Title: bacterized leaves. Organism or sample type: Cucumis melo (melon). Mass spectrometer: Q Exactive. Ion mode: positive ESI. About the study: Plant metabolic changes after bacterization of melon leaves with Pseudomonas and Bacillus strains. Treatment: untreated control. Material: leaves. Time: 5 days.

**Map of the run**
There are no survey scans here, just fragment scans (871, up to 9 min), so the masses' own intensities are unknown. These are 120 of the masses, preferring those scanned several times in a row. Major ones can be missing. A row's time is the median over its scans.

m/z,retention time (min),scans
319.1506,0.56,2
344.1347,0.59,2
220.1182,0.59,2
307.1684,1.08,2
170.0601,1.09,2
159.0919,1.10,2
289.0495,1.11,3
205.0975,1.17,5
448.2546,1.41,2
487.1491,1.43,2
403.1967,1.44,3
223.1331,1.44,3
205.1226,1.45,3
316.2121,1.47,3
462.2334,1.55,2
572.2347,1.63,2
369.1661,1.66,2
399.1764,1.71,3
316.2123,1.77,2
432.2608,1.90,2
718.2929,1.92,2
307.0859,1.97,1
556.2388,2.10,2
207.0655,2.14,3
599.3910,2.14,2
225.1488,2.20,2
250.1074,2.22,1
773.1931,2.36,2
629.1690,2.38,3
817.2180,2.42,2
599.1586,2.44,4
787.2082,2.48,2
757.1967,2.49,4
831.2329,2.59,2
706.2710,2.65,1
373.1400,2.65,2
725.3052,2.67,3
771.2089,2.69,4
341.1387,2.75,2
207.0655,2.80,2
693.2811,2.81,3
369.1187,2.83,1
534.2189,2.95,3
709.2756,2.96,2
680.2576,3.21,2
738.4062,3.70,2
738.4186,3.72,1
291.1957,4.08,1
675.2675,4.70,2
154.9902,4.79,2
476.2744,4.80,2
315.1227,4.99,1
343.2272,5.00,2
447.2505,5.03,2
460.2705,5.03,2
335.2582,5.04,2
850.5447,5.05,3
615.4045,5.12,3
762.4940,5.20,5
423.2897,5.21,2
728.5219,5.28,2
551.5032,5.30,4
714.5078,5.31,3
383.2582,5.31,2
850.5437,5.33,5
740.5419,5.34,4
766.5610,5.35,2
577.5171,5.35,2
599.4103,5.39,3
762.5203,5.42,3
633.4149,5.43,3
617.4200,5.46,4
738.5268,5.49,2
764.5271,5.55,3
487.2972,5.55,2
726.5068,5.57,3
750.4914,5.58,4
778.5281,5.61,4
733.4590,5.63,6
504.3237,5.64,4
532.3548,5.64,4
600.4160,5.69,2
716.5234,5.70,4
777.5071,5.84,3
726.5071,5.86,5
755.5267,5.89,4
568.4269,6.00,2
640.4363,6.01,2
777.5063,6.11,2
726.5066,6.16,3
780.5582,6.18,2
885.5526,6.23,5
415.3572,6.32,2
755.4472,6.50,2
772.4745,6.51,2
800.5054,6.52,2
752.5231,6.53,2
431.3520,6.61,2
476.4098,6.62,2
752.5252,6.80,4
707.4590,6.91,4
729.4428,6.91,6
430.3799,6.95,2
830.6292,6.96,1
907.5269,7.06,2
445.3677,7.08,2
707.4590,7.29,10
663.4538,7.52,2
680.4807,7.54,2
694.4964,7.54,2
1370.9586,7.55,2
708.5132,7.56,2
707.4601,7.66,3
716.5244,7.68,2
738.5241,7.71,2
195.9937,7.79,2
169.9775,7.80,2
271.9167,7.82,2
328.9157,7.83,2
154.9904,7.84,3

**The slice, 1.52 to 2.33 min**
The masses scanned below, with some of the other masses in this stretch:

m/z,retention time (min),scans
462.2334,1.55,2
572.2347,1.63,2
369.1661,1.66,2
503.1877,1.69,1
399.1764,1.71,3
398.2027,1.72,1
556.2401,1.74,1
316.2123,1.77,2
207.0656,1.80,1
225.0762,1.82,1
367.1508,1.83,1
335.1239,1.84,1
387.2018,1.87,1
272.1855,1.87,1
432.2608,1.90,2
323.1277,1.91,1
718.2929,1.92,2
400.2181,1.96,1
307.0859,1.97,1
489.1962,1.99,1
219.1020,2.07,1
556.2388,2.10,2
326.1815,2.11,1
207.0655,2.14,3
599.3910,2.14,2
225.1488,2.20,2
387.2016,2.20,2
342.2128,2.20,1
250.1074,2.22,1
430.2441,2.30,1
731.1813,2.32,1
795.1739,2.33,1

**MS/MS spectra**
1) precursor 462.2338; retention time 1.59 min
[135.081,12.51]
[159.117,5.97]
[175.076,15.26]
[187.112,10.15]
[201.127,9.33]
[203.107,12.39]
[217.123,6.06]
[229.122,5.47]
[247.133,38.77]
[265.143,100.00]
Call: Ion C21H36NO10+, likely [M+NH4]+ of C21H32O10; structure open. Confidence 0.96.
Fragment ions:
- 265.143 C15H21O4+
- 247.133 C15H19O3+
- 229.122 C15H17O2+
- 217.123 C14H17O2+
- 203.107 C13H15O2+
- 201.127 C14H17O+
- 187.112 C13H15O+
- 175.076 C11H11O2+
- 159.117 C12H15+
- 135.081 C9H11O+
Ranked candidates for C21H32O10 [M+NH4]+:
- dihydrophaseic acid 4-O-glucoside, CC(C=CC1(O)C2(C)COC1(C)CC(OC1OC(CO)C(O)C(O)C1O)C2)=CC(=O)O, p=0.27
- CC1C2(OC3OC(CO)C(O)C(O)C3O)CC34CC(=O)OC3(CC(O)C4C)C1(C)CO2, p=0.05
- none of these, p=0.68

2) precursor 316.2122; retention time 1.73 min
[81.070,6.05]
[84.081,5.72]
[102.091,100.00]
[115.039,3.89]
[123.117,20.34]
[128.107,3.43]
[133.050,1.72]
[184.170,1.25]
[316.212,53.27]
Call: Ion C16H30NO5+, likely [M+H]+ of C16H29NO5; structure open. Confidence 0.91. Class: Fatty Acyls.
Fragment ions:
- 316.212 precursor
- 123.117 C9H15+
- 102.091 C5H12NO+
- 84.081 C5H10N+
- 81.070 C6H9+
Ranked candidates for C16H29NO5 [M+H]+:
- COC(=O)CCC(=O)OCCN1C(C)(C)CC(O)CC1(C)C, p=0.11
- CC1(C)CC(OC(=O)CCCC(=O)O)CC(C)(C)N1CCO (in silico), p=0.03
- COC(=O)CCC(=O)OC1CC(C)(C)N(CCO)C(C)(C)C1 (in silico), p=0.03
- none of these, p=0.83

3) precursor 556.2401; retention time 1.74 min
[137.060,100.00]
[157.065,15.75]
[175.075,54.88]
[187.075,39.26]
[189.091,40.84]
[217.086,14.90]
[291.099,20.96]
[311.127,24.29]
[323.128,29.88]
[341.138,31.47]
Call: Level 2: C26H34O12 | [M+NH4]+ | COc1cc(C(O)C2COC(c3ccc(OC4OC(CO)C(O)C(O)C4O)c(OC)c3)C2CO)ccc1O Stereochemistry is not determined. (Lignans, neolignans and related compounds > Lignan glycosides).
Fragment ions:
- 217.086 C13H13O3+
- 189.091 C12H13O2+
- 187.075 C12H11O2+
- 175.075 C11H11O2+
- 157.065 C11H9O+
- 137.060 C8H9O2+

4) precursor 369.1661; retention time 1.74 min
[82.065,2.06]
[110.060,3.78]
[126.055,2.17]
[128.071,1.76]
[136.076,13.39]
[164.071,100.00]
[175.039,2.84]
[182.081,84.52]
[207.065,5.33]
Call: The ion is C17H25N2O7+. Another ion of the same compound would help confirm this. Confidence 0.91.
Fragment ions:
- 207.065 C11H11O4+
- 182.081 C9H12NO3+
- 164.071 C9H10NO2+
- 136.076 C8H10NO+

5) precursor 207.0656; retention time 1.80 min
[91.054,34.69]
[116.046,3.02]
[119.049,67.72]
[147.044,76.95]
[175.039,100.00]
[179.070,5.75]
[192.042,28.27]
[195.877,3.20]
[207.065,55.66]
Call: The ion is C11H11O4+. Confidence 1.00. Class: Cinnamic acids and derivatives.
Fragment ions:
- 207.065 precursor
- 192.042 C10H8O4+•
- 179.070 C10H11O3+ loss of CO
- 175.039 C10H7O3+ loss of CH4O
- 147.044 C9H7O2+ loss of C2H4O2
- 119.049 C8H7O+ loss of C3H4O3
- 91.054 C7H7+

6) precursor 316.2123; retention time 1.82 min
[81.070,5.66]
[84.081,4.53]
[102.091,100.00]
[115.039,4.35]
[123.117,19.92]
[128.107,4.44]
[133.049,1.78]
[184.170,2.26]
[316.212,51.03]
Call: Ion C16H30NO5+, likely [M+H]+ of C16H29NO5; structure open. Confidence 0.91. Class: Fatty Acyls.
Fragment ions:
- 316.212 precursor
- 128.107 C7H14NO+
- 123.117 C9H15+
- 115.039 C5H7O3+
- 102.091 C5H12NO+
- 84.081 C5H10N+
- 81.070 C6H9+
Ranked candidates for C16H29NO5 [M+H]+:
- COC(=O)CCC(=O)OCCN1C(C)(C)CC(O)CC1(C)C, p=0.11
- CC1(C)CC(OC(=O)CCCC(=O)O)CC(C)(C)N1CCO (in silico), p=0.03
- COC(=O)CCC(=O)OC1CC(C)(C)N(CCO)C(C)(C)C1 (in silico), p=0.03
- none of these, p=0.83

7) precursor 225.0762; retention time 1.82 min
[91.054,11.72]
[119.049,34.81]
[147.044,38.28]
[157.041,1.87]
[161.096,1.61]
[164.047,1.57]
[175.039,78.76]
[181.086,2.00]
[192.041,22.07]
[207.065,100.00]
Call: Sinapic acid, C11H12O5, [M+H]+, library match (level 2). SMILES COc1cc(C=CC(=O)O)cc(OC)c1O. Belongs to Cinnamic acids and derivatives.
Fragment ions:
- 207.065 C11H11O4+ loss of H2O
- 192.041 C10H8O4+•
- 181.086 C10H13O3+ loss of CO2
- 175.039 C10H7O3+
- 147.044 C9H7O2+ coumaroyl acylium
- 119.049 C8H7O+
- 91.054 C7H7+ benzyl/tropylium

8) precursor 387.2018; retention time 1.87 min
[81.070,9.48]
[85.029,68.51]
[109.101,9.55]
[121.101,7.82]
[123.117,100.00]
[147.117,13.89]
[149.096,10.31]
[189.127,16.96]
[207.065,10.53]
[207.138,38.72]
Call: The ion is C19H31O8+. Confidence 0.99. Class: Prenol lipids.
Fragment ions:
- 207.138 C13H19O2+
- 207.065 C11H11O4+
- 189.127 C13H17O+
- 149.096 C10H13O+
- 147.117 C11H15+
- 123.117 C9H15+
- 121.101 C9H13+
- 109.101 C8H13+
- 85.029 C4H5O2+
- 81.070 C6H9+

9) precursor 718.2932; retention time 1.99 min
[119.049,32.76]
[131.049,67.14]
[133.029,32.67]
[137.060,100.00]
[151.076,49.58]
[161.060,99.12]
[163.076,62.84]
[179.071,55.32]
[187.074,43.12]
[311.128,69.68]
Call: Ion C32H48NO17+, likely [M+NH4]+ of C32H44O17; structure open. Confidence 0.98.
Fragment ions:
- 311.128 C19H19O4+
- 187.074 C12H11O2+
- 179.071 C10H11O3+
- 163.076 C10H11O2+
- 161.060 C10H9O2+
- 151.076 C9H11O2+
- 137.060 C8H9O2+
- 133.029 C8H5O2+
- 131.049 C9H7O+
- 119.049 C8H7O+
Ranked candidates for C32H44O17 [M+NH4]+:
- COc1cc(C=CCOC2OC(CO)C(O)C(O)C2O)ccc1OC(CO)C(O)c1ccc(OC2OC(CO)C(O)C(O)C2O)c(OC)c1, p=0.14
- COc1cc(C=CCO)ccc1OC(CO)C(OC1OC(CO)C(O)C(O)C1O)c1ccc(OC2OC(CO)C(O)C(O)C2O)c(OC)c1 (in silico), p=0.03
- none of these, p=0.83

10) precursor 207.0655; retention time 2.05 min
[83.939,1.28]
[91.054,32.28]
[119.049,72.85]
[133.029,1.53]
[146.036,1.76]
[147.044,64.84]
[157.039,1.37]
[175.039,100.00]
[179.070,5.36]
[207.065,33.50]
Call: The ion is C11H11O4+. Confidence 1.00.
Fragment ions:
- 207.065 precursor
- 179.070 C10H11O3+ loss of CO
- 175.039 C10H7O3+ loss of CH4O
- 147.044 C9H7O2+ loss of C2H4O2
- 119.049 C8H7O+ loss of C3H4O3
- 91.054 C7H7+

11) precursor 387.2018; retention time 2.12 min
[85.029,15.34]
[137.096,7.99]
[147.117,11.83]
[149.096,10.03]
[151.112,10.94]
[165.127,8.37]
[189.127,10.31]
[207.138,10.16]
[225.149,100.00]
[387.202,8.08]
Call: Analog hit: Megastigm-5-en-4-one 9-glucoside | CC1=C(CCC(C)OC2OC(CO)C(O)C(O)C2O)C(C)(C)CCC1=O | [M+H]+ | delta +13.9793 | +O -H2. So [M+H]+ of C19H30O8. The formula is firmer than the structure.
Fragment ions:
- 387.202 precursor
- 225.149 C13H21O3+
- 207.138 C13H19O2+
- 189.127 C13H17O+
- 165.127 C11H17O+
- 149.096 C10H13O+
- 147.117 C11H15+
- 137.096 C9H13O+
- 85.029 C4H5O2+

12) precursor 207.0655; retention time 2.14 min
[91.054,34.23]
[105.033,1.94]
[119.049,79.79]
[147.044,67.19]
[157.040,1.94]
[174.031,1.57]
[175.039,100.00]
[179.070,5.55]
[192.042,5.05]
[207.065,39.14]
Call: The ion is C11H11O4+. Confidence 1.00. Class: Cinnamic acids and derivatives.
Fragment ions:
- 207.065 precursor
- 179.070 C10H11O3+ loss of CO
- 175.039 C10H7O3+ loss of CH4O
- 147.044 C9H7O2+ loss of C2H4O2
- 119.049 C8H7O+ loss of C3H4O3
- 91.054 C7H7+

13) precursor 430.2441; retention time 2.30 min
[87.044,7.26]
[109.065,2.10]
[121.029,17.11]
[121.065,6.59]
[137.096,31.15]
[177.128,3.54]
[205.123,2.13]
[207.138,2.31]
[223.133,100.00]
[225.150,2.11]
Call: Best formula C21H32O8 as [M+NH4]+; not identified further.
Fragment ions:
- 223.133 C13H19O3+
- 137.096 C9H13O+
- 121.065 C8H9O+
- 121.029 C7H5O2+
- 87.044 C4H7O2+

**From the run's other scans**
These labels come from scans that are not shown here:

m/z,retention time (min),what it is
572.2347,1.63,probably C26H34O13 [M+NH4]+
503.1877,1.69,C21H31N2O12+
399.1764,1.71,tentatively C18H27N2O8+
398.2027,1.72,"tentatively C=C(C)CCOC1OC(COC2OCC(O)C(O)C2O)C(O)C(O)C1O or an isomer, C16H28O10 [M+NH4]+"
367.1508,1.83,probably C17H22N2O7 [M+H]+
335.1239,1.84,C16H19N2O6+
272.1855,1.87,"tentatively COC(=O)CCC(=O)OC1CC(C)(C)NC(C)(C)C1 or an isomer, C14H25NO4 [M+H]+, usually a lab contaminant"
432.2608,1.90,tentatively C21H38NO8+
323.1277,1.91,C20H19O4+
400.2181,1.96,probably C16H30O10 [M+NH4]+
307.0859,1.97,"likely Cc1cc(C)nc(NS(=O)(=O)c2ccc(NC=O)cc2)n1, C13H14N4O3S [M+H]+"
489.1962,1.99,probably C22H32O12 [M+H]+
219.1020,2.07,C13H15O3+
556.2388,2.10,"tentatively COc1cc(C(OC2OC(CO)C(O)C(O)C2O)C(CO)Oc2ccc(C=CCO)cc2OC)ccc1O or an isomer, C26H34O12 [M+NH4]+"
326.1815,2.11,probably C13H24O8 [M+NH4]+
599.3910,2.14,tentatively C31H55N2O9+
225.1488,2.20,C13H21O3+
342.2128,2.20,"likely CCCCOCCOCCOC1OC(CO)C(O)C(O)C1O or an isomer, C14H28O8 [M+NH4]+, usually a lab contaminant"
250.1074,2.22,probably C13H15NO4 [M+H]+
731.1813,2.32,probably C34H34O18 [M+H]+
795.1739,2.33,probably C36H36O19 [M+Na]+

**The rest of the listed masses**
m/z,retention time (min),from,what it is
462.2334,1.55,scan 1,probably C21H32O10 [M+NH4]+
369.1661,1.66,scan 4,probably C17H25N2O7+
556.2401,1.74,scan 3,"putatively COc1cc(C(O)C2COC(c3ccc(OC4OC(CO)C(O)C(O)C4O)c(OC)c3)C2CO)ccc1O or an isomer, C26H34O12 [M+NH4]+"
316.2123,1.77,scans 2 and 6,probably C16H29NO5 [M+H]+
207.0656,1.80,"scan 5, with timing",probably [M+H-H2O]+ of the molecule that gives 225.0762 (putatively Sinapic acid)
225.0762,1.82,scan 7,"putatively Sinapic acid, C11H12O5 [M+H]+"
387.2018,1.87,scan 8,C19H31O8+
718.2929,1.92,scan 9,probably C32H44O17 [M+NH4]+
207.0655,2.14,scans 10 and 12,C11H11O4+
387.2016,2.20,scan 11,probably C19H30O8 [M+H]+
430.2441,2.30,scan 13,probably C21H32O8 [M+NH4]+

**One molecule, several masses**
- At 1.82 min, 2 masses probably come from one molecule, putatively Sinapic acid (C11H12O5): 225.0762 [M+H]+ and 207.0656 [M+H-H2O]+.